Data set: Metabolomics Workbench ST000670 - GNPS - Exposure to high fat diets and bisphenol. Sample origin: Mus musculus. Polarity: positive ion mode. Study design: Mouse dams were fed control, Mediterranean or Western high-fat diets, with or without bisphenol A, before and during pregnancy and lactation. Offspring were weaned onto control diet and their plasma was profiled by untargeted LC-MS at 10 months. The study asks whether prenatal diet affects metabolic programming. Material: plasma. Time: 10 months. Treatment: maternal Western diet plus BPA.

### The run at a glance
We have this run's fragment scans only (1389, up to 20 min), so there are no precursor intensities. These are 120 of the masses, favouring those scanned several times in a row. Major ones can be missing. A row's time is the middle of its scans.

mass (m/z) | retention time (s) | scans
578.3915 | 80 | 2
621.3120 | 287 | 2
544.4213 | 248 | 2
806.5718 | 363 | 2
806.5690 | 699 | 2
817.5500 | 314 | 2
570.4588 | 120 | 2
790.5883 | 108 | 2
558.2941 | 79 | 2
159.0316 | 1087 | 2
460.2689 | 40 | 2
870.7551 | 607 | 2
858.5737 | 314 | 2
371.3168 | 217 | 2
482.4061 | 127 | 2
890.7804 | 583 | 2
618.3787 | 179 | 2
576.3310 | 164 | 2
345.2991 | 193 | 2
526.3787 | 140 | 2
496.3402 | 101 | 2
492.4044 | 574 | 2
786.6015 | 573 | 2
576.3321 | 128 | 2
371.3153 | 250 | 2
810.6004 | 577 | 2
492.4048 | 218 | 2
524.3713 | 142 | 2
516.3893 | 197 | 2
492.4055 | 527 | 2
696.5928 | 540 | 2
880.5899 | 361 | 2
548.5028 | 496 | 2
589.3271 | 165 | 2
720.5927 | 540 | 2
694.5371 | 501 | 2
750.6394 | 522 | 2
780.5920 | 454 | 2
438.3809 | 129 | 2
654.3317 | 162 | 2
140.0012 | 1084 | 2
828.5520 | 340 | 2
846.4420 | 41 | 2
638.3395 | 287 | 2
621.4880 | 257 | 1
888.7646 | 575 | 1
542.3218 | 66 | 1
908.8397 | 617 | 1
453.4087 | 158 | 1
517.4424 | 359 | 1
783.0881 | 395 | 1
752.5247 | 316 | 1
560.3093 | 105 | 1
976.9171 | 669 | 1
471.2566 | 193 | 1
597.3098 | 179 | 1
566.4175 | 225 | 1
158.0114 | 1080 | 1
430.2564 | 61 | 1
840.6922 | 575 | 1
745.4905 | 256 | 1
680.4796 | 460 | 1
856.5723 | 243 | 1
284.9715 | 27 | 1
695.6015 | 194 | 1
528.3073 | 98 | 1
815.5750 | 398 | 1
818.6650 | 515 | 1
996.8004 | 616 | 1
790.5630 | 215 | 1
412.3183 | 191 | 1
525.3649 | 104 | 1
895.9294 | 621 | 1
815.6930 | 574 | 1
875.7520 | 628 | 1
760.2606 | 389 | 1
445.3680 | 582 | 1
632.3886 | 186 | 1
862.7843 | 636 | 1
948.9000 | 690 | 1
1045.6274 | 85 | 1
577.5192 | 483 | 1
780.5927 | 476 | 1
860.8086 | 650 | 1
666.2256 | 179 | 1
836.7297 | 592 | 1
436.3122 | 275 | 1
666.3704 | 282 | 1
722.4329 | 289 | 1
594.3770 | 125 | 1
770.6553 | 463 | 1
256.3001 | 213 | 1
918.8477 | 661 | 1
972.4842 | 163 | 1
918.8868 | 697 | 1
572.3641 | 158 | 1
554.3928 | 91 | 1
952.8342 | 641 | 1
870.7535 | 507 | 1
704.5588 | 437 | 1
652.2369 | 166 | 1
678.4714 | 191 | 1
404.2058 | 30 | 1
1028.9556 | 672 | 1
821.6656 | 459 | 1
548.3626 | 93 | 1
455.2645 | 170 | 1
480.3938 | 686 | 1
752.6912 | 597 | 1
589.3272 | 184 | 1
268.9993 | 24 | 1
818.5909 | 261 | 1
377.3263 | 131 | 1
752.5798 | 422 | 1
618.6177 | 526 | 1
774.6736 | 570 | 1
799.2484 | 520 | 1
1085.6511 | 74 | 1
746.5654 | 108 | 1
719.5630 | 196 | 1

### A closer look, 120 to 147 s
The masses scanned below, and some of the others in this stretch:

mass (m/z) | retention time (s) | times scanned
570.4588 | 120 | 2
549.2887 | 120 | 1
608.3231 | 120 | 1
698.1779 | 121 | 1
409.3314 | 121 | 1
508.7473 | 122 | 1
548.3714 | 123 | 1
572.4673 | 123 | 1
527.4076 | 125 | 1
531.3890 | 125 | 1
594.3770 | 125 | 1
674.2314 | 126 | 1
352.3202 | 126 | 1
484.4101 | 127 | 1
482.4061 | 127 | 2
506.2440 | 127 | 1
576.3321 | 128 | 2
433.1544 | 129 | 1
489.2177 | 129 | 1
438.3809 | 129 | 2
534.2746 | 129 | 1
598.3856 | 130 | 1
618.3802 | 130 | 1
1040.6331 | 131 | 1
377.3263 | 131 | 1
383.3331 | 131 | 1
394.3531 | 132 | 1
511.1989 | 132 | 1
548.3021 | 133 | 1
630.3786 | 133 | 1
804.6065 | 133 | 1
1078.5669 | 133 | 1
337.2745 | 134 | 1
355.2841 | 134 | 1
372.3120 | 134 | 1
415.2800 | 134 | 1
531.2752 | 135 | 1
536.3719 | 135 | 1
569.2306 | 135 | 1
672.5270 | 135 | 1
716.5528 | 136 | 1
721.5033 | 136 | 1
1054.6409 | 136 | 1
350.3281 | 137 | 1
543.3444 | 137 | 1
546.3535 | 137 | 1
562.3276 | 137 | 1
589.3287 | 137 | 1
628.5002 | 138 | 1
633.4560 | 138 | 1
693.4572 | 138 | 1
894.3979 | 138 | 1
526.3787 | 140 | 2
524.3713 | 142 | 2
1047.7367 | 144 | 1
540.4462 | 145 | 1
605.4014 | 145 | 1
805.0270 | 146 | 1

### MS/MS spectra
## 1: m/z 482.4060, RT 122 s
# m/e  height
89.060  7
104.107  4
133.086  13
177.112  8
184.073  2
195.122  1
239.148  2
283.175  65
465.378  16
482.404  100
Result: Likely formula C25H52O7 ([M+NH4]+, ion C25H56NO7+). Confidence 0.94. Class: Organooxygen compounds.
Annotated peaks:
283.175 C12H27O7+ (C13H29N lost)
465.378 C25H53O7+ (NH3 lost)
482.404 C25H56NO7+ precursor
Ranked candidates for C25H52O7 [M+NH4]+:
CCCCCCCCCCCCCOCCOCCOCCOCCOCCOCCO: 0.22
CCCCCCCCCCCC(C)OCCOCCOCCOCCOCCOCCO (in silico): 0.10
not listed: 0.68

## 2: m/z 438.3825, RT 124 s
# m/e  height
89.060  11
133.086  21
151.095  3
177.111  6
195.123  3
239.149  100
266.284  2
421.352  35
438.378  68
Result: Likely formula C23H48O6 ([M+NH4]+, ion C23H52NO6+). Confidence 0.93.
Annotated peaks:
239.149 C10H23O6+ (C13H29N lost)
421.352 C23H49O6+ (NH3 lost)
438.378 C23H52NO6+ precursor
Ranked candidates for C23H48O6 [M+NH4]+:
2-[2-[2-[2-(2-tridecoxyethoxy)ethoxy]ethoxy]ethoxy]ethanol, CCCCCCCCCCCCCOCCOCCOCCOCCOCCO: 0.16
CCCCCCCCCCCC(C)OCCOCCOCCOCCOCCO (in silico): 0.12
not listed: 0.72

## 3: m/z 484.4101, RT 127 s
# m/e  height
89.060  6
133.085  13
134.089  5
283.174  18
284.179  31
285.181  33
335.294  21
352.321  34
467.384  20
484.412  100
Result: Losses from the precursor: NH3 to 467.384. Small ions: 89.060 C4H9O2+. Often a marker: 89.060 (polyethylene glycol unit); isomers are possible.

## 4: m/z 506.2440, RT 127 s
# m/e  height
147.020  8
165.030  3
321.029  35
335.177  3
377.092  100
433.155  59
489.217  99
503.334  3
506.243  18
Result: Likely formula C23H38O7P2 ([M+NH4]+, ion C23H42NO7P2+). Confidence 0.81.
Annotated peaks:
147.020 C5H8O3P+
321.029 C11H15O7P2+ (C12H27N lost)
377.092 C15H23O7P2+ (C8H19N lost)
433.155 C19H31O7P2+ (C4H11N lost)
489.217 C23H39O7P2+ (NH3 lost)
506.243 C23H42NO7P2+ precursor
Ranked candidates for C23H38O7P2 [M+NH4]+:
CC(C)(C)c1cc(C(C)(C)C)c(OP2OCC3(CO2)COP(=O)(O)OC3)c(C(C)(C)C)c1 (in silico): 0.18
not listed: 0.82

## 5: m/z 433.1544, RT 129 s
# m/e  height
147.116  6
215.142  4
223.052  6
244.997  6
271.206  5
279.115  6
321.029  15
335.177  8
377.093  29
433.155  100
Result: Losses from the precursor: C4H8 to 377.093, H3PO4 to 335.177. Small ions: 147.116 C11H15+. Formula candidates: C24H27NaO4P+ 0.10.

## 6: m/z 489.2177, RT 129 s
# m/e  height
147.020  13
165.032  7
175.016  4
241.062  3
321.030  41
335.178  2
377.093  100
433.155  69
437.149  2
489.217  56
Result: Appears at about the same time as scan 4, and the two masses fit one molecule, C23H38O7P2, as [M+NH4]+ there and [M+H]+ here. The ion is then C23H39O7P2+.
Annotated peaks:
147.020 C5H8O3P+
165.032 C5H10O4P+
321.030 C11H15O7P2+ (C12H24 lost)
377.093 C15H23O7P2+ (C8H16 lost)
433.155 C19H31O7P2+ (C4H8 lost)
489.217 C23H39O7P2+ precursor

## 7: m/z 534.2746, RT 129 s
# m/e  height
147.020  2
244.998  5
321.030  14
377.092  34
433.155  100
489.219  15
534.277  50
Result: Losses from the precursor: C2H7N to 489.219. Formula candidates: C25H46NO7P2+ 0.19.

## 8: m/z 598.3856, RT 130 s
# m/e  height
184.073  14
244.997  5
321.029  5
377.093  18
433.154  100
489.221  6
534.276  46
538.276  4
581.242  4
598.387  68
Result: Tentative composition C32H57NO7P+. Much of the strong signal is not assigned to this ion.

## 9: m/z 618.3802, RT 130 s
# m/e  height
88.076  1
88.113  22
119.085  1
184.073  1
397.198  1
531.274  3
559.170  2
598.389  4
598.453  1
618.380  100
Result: Small ions: 88.113 C5H14N+. Formula candidates: C38H52NO6+ 0.11.

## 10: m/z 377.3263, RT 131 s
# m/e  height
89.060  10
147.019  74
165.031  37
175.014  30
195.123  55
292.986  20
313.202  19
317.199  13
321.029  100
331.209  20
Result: Likely formula C21H44O5 ([M+H]+, ion C21H45O5+).

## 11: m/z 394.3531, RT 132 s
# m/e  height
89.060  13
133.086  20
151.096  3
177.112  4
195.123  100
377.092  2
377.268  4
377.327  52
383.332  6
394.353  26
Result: Comes out with scan 10, and the two masses fit one molecule, C21H44O5, as [M+H]+ there and [M+NH4]+ here. That would make the ion C21H48NO5+.
Annotated peaks:
195.123 C8H19O5+ (C13H29N lost)
377.327 C21H45O5+ (NH3 lost)
394.353 C21H48NO5+ precursor
Ranked candidates for C21H44O5 [M+NH4]+:
2-[2-[2-(2-tridecoxyethoxy)ethoxy]ethoxy]ethanol, CCCCCCCCCCCCCOCCOCCOCCOCCO: 0.26
2-[2-[2-[2-(11-methyldodecoxy)ethoxy]ethoxy]ethoxy]ethanol, CC(C)CCCCCCCCCCOCCOCCOCCOCCO: 0.03
not listed: 0.71

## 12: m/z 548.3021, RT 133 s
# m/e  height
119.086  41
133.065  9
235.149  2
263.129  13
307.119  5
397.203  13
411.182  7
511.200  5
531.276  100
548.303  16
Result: Likely formula C33H38O6 ([M+NH4]+, ion C33H42NO6+). Confidence 0.90.
Annotated peaks:
119.086 C9H11+
133.065 C9H9O+
263.129 C15H19O4+
307.119 C16H19O6+
397.203 C24H29O5+ (C9H13NO lost)
411.182 C24H27O6+ (C9H15N lost)
531.276 C33H39O6+ (NH3 lost)
548.303 C33H42NO6+ precursor

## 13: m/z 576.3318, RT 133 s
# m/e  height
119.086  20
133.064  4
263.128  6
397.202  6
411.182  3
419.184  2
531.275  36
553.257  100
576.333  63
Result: Losses from the precursor: C2H7N to 531.275. Small ions: 119.086 C9H11+.

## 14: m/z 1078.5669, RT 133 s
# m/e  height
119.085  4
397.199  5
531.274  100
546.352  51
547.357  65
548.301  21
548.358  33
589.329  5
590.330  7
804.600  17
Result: Comes out with scan 12, and the two masses fit one molecule, C33H38O6, as [M+NH4]+ there and [2M+NH4]+ here. That would make the ion C66H80NO12+.

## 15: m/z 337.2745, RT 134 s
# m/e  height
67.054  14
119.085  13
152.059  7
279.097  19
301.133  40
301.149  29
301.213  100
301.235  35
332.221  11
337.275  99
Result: Tentative composition C21H37O3+. A better scan would help confirm this. Much of the strong signal is not assigned to this ion.

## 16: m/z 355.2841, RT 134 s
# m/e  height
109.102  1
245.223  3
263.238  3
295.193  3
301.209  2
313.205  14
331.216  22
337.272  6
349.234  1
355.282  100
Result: Tentative composition C19H40NaO4+. Another ion of the same compound would help confirm this.

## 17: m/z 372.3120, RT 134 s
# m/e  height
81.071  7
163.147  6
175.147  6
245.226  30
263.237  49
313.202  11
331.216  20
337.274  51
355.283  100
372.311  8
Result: Lipid MG 18:2 (C21H38O4, [M+NH4]+); chains and positions are not fixed. Confidence 0.95.
Annotated peaks:
81.071 C6H9+
175.147 C13H19+
245.226 C18H29+
263.237 C18H31O+
337.274 C21H37O3+ (H2O + NH3 lost)
355.283 C21H39O4+ (NH3 lost)
372.311 C21H42NO4+ precursor

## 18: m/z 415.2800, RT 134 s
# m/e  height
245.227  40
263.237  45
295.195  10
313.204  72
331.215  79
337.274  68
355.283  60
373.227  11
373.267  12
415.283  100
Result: Appears at about the same time as scan 10, and together they fit one molecule, C21H44O5, as [M+H]+ there and [M+K]+ here. Going by this scan only: Formula candidates: C21H39N2O6+ 0.17.

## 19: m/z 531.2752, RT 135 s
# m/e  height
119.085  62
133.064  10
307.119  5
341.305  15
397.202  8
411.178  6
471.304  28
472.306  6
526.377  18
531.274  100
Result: Comes out with scan 12, and the two masses fit one molecule, C33H38O6, as [M+NH4]+ there and [M+H]+ here. That would make the ion C33H39O6+.
Annotated peaks:
119.085 C9H11+
133.064 C9H9O+
307.119 C16H19O6+
397.202 C24H29O5+ (C9H10O lost)
411.178 C24H27O6+ (C9H12 lost)
531.274 C33H39O6+ precursor

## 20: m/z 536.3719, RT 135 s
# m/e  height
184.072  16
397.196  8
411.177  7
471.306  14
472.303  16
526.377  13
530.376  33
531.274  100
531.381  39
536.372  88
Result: Composition C27H55NO7P+; not identified further. Much of the strong signal is not assigned to this ion.

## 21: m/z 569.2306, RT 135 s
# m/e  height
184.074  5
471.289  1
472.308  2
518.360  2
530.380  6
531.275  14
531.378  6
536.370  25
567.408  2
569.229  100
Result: Elutes with scan 12, and together they fit one molecule, C33H38O6, as [M+NH4]+ there and [M+K]+ here. So this ion is probably C33H38KO6+.

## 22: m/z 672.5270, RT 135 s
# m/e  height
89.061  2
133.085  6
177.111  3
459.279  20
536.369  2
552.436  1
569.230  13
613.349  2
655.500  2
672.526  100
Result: Likely formula C34H70O11 ([M+NH4]+, ion C34H74NO11+). Confidence 0.86.
Annotated peaks:
89.061 C4H9O2+
133.085 C6H13O3+
177.111 C8H17O4+
459.279 C20H43O11+
655.500 C34H71O11+ (NH3 lost)
672.526 C34H74NO11+ precursor
Ranked candidates for C34H70O11 [M+NH4]+:
CCCCCCCCCCCCCCOCCOCCOCCOCCOCCOCCOCCOCCOCCOCCO: 0.28
CCCCCCCCCCCCC(C)OCCOCCOCCOCCOCCOCCOCCOCCOCCOCCO (in silico): 0.04
not listed: 0.68

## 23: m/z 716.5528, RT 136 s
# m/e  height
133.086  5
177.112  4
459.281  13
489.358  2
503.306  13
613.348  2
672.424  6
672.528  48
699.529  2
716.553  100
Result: Tentative composition C36H78NO12+.

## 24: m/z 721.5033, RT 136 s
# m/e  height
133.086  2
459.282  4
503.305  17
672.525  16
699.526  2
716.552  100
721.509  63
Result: Tentative composition C36H74NaO12+. Another ion of the same compound would help confirm this. Much of the strong signal is not assigned to this ion.

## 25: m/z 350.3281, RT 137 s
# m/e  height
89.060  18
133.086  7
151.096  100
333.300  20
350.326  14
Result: Tentatively 2-[2-(2-tridecoxyethoxy)ethoxy]ethanol, CCCCCCCCCCCCCOCCOCCOCCO or a related isomer (C19H40O4, [M+NH4]+). Confidence 0.51. Class: Organooxygen compounds.
Annotated peaks:
151.096 C6H15O4+ (C13H29N lost)
333.300 C19H41O4+ (NH3 lost)
350.326 C19H44NO4+ precursor

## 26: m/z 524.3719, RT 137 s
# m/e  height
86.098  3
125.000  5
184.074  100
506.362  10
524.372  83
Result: Composition C26H55NO7P+; not identified further. Confidence 1.00. Class: Glycerophospholipids.
Annotated peaks:
125.000 C2H6O4P+
184.074 C5H15NO4P+
506.362 C26H53NO6P+ (H2O lost)
524.372 C26H55NO7P+ precursor

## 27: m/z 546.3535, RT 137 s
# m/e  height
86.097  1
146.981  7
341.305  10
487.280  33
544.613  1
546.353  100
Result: Probably LPC 18:0, C26H54NO7P, as [M+Na]+. Confidence 0.74.
Annotated peaks:
146.981 C2H5NaO4P+
341.305 C21H41O3+
487.280 C23H45NaO7P+ (C3H9N lost)
546.353 C26H54NNaO7P+ precursor

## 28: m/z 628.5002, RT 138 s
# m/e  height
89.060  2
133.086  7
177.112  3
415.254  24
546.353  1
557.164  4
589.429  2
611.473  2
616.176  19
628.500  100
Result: Tentatively CCCCCCCCCCCCCCOCCOCCOCCOCCOCCOCCOCCOCCOCCO or a related isomer (C32H66O10, [M+NH4]+). Confidence 0.51. Class: Organooxygen compounds.
Annotated peaks:
89.060 C4H9O2+
133.086 C6H13O3+
177.112 C8H17O4+
415.254 C18H39O10+
611.473 C32H67O10+ (NH3 lost)
628.500 C32H70NO10+ precursor
Ranked candidates for C32H66O10 [M+NH4]+:
CCCCCCCCCCCCCCOCCOCCOCCOCCOCCOCCOCCOCCOCCO: 0.40
CCCCCCCCCCCCC(C)OCCOCCOCCOCCOCCOCCOCCOCCOCCO (in silico): 0.04
not listed: 0.56

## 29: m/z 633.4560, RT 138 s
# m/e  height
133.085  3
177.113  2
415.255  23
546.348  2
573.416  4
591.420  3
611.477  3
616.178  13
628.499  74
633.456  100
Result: Comes out with scan 28, and the two masses fit one molecule, C32H66O10, as [M+NH4]+ there and [M+Na]+ here. So this ion is probably C32H66NaO10+.

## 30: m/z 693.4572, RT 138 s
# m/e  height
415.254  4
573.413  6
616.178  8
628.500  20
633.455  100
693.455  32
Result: Appears at about the same time as scan 22, and the two masses fit one molecule, C34H70O11, as [M+NH4]+ there and [M+K]+ here. The ion is then C34H70KO11+.

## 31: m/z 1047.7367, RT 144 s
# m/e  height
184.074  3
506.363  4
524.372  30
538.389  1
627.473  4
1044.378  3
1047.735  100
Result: Composition C52H109N2O14P2+; not identified further.

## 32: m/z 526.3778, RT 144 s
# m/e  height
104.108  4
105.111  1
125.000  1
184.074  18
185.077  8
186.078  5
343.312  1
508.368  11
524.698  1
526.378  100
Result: Tentative composition C26H55NO7P+. What was isolated is the M+2 isotope of that ion.

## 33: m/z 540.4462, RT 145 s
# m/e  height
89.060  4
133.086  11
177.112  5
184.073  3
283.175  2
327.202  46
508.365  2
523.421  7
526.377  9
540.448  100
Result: Likely formula C28H58O8 ([M+NH4]+, ion C28H62NO8+). Confidence 0.86.
Annotated peaks:
327.202 C14H31O8+
523.421 C28H59O8+ (NH3 lost)
540.448 C28H62NO8+ precursor
Ranked candidates for C28H58O8 [M+NH4]+:
CCCCCCCCCCCCCCOCCOCCOCCOCCOCCOCCOCCO: 0.26
CCCCCCCCCCCCC(C)OCCOCCOCCOCCOCCOCCOCCO (in silico): 0.06
not listed: 0.68

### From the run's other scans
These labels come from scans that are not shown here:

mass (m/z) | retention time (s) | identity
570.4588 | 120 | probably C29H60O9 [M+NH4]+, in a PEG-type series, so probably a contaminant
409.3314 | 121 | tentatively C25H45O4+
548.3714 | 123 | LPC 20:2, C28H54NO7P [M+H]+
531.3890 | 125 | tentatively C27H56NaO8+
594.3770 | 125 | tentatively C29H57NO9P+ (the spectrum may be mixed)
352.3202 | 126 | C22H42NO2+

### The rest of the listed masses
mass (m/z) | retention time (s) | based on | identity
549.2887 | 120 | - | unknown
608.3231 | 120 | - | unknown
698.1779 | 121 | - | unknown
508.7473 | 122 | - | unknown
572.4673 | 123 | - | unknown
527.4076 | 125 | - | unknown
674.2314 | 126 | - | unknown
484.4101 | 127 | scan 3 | unknown
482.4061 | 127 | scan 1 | probably C25H52O7 [M+NH4]+, in a PEG-type series, so probably a contaminant
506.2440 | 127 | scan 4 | probably C23H38O7P2 [M+NH4]+
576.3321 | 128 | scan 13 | unknown
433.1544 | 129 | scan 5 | unknown
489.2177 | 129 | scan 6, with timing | probably [M+H]+ of the molecule that gives 506.2440 (C23H38O7P2)
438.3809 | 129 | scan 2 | probably C23H48O6 [M+NH4]+, in a PEG-type series, so probably a contaminant
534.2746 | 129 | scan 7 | unknown
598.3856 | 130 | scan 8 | tentatively C32H57NO7P+ (the spectrum may be mixed)
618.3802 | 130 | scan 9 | unknown
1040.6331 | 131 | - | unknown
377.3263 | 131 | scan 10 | probably C21H44O5 [M+H]+
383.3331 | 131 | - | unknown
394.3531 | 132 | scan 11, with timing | probably [M+NH4]+ of the molecule that gives 377.3263 (C21H44O5)
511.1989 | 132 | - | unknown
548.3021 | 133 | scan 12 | probably C33H38O6 [M+NH4]+
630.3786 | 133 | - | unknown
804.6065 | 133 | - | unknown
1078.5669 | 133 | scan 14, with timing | probably [2M+NH4]+ of the molecule that gives 548.3021 (C33H38O6)
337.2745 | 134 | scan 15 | tentatively C21H37O3+ (the spectrum may be mixed)
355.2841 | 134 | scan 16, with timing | tentatively C19H40NaO4+, though it may just be [M+H]+ of the molecule that gives 372.3120 (MG 18:2)
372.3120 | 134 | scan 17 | MG 18:2, C21H38O4 [M+NH4]+
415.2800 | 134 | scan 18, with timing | probably [M+K]+ of the molecule that gives 377.3263 (C21H44O5)
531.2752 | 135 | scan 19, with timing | probably [M+H]+ of the molecule that gives 548.3021 (C33H38O6)
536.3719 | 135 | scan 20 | probably C27H55NO7P+ (the spectrum may be mixed)
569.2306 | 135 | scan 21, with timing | probably [M+K]+ of the molecule that gives 548.3021 (C33H38O6)
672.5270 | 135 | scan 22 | probably C34H70O11 [M+NH4]+
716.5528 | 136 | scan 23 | tentatively C36H78NO12+
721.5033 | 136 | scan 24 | tentatively C36H74NaO12+ (the spectrum may be mixed)
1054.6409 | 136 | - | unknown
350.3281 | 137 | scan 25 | tentatively 2-[2-(2-tridecoxyethoxy)ethoxy]ethanol or an isomer, C19H40O4 [M+NH4]+, usually a lab contaminant
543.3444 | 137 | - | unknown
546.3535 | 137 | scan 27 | likely LPC 18:0, C26H54NO7P [M+Na]+
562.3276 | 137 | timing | probably [M+K]+ of the molecule that gives 546.3535 (likely LPC 18:0)
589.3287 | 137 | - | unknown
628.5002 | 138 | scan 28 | tentatively CCCCCCCCCCCCCCOCCOCCOCCOCCOCCOCCOCCOCCOCCO or an isomer, C32H66O10 [M+NH4]+, usually a lab contaminant
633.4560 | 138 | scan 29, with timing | probably [M+Na]+ of the molecule that gives 628.5002 (tentatively CCCCCCCCCCCCCCOCCOCCOCCOCCOCCOCCOCCOCCOCCO or an isomer), usually a lab contaminant
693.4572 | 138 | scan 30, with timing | probably [M+K]+ of the molecule that gives 672.5270 (C34H70O11)
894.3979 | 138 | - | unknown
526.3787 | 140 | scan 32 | perhaps an isotope peak of C26H55NO7P+
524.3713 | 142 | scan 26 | C26H55NO7P+
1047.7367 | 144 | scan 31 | probably C52H109N2O14P2+
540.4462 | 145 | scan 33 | probably C28H58O8 [M+NH4]+
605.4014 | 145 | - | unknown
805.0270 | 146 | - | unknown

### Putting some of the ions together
- At 127 s, 2 masses probably come from one molecule, C23H38O7P2: 506.2440 [M+NH4]+ and 489.2177 [M+H]+.
- At 131 s, 3 masses probably come from one molecule, C21H44O5: 377.3263 [M+H]+, 394.3531 [M+NH4]+ and 415.2800 [M+K]+.
- At 133 s, 4 masses probably come from one molecule, C33H38O6: 548.3021 [M+NH4]+, 531.2752 [M+H]+, 569.2306 [M+K]+ and 1078.5669 [2M+NH4]+.
- At 135 s, 2 masses probably come from one molecule, C34H70O11: 672.5270 [M+NH4]+ and 693.4572 [M+K]+.
- At 137 s, 2 masses probably come from one molecule, likely LPC 18:0 (C26H54NO7P): 546.3535 [M+Na]+ and 562.3276 [M+K]+.
- At 138 s, 2 masses probably come from one molecule, tentatively CCCCCCCCCCCCCCOCCOCCOCCOCCOCCOCCOCCOCCOCCO or an isomer (C32H66O10), usually a lab contaminant: 628.5002 [M+NH4]+ and 633.4560 [M+Na]+.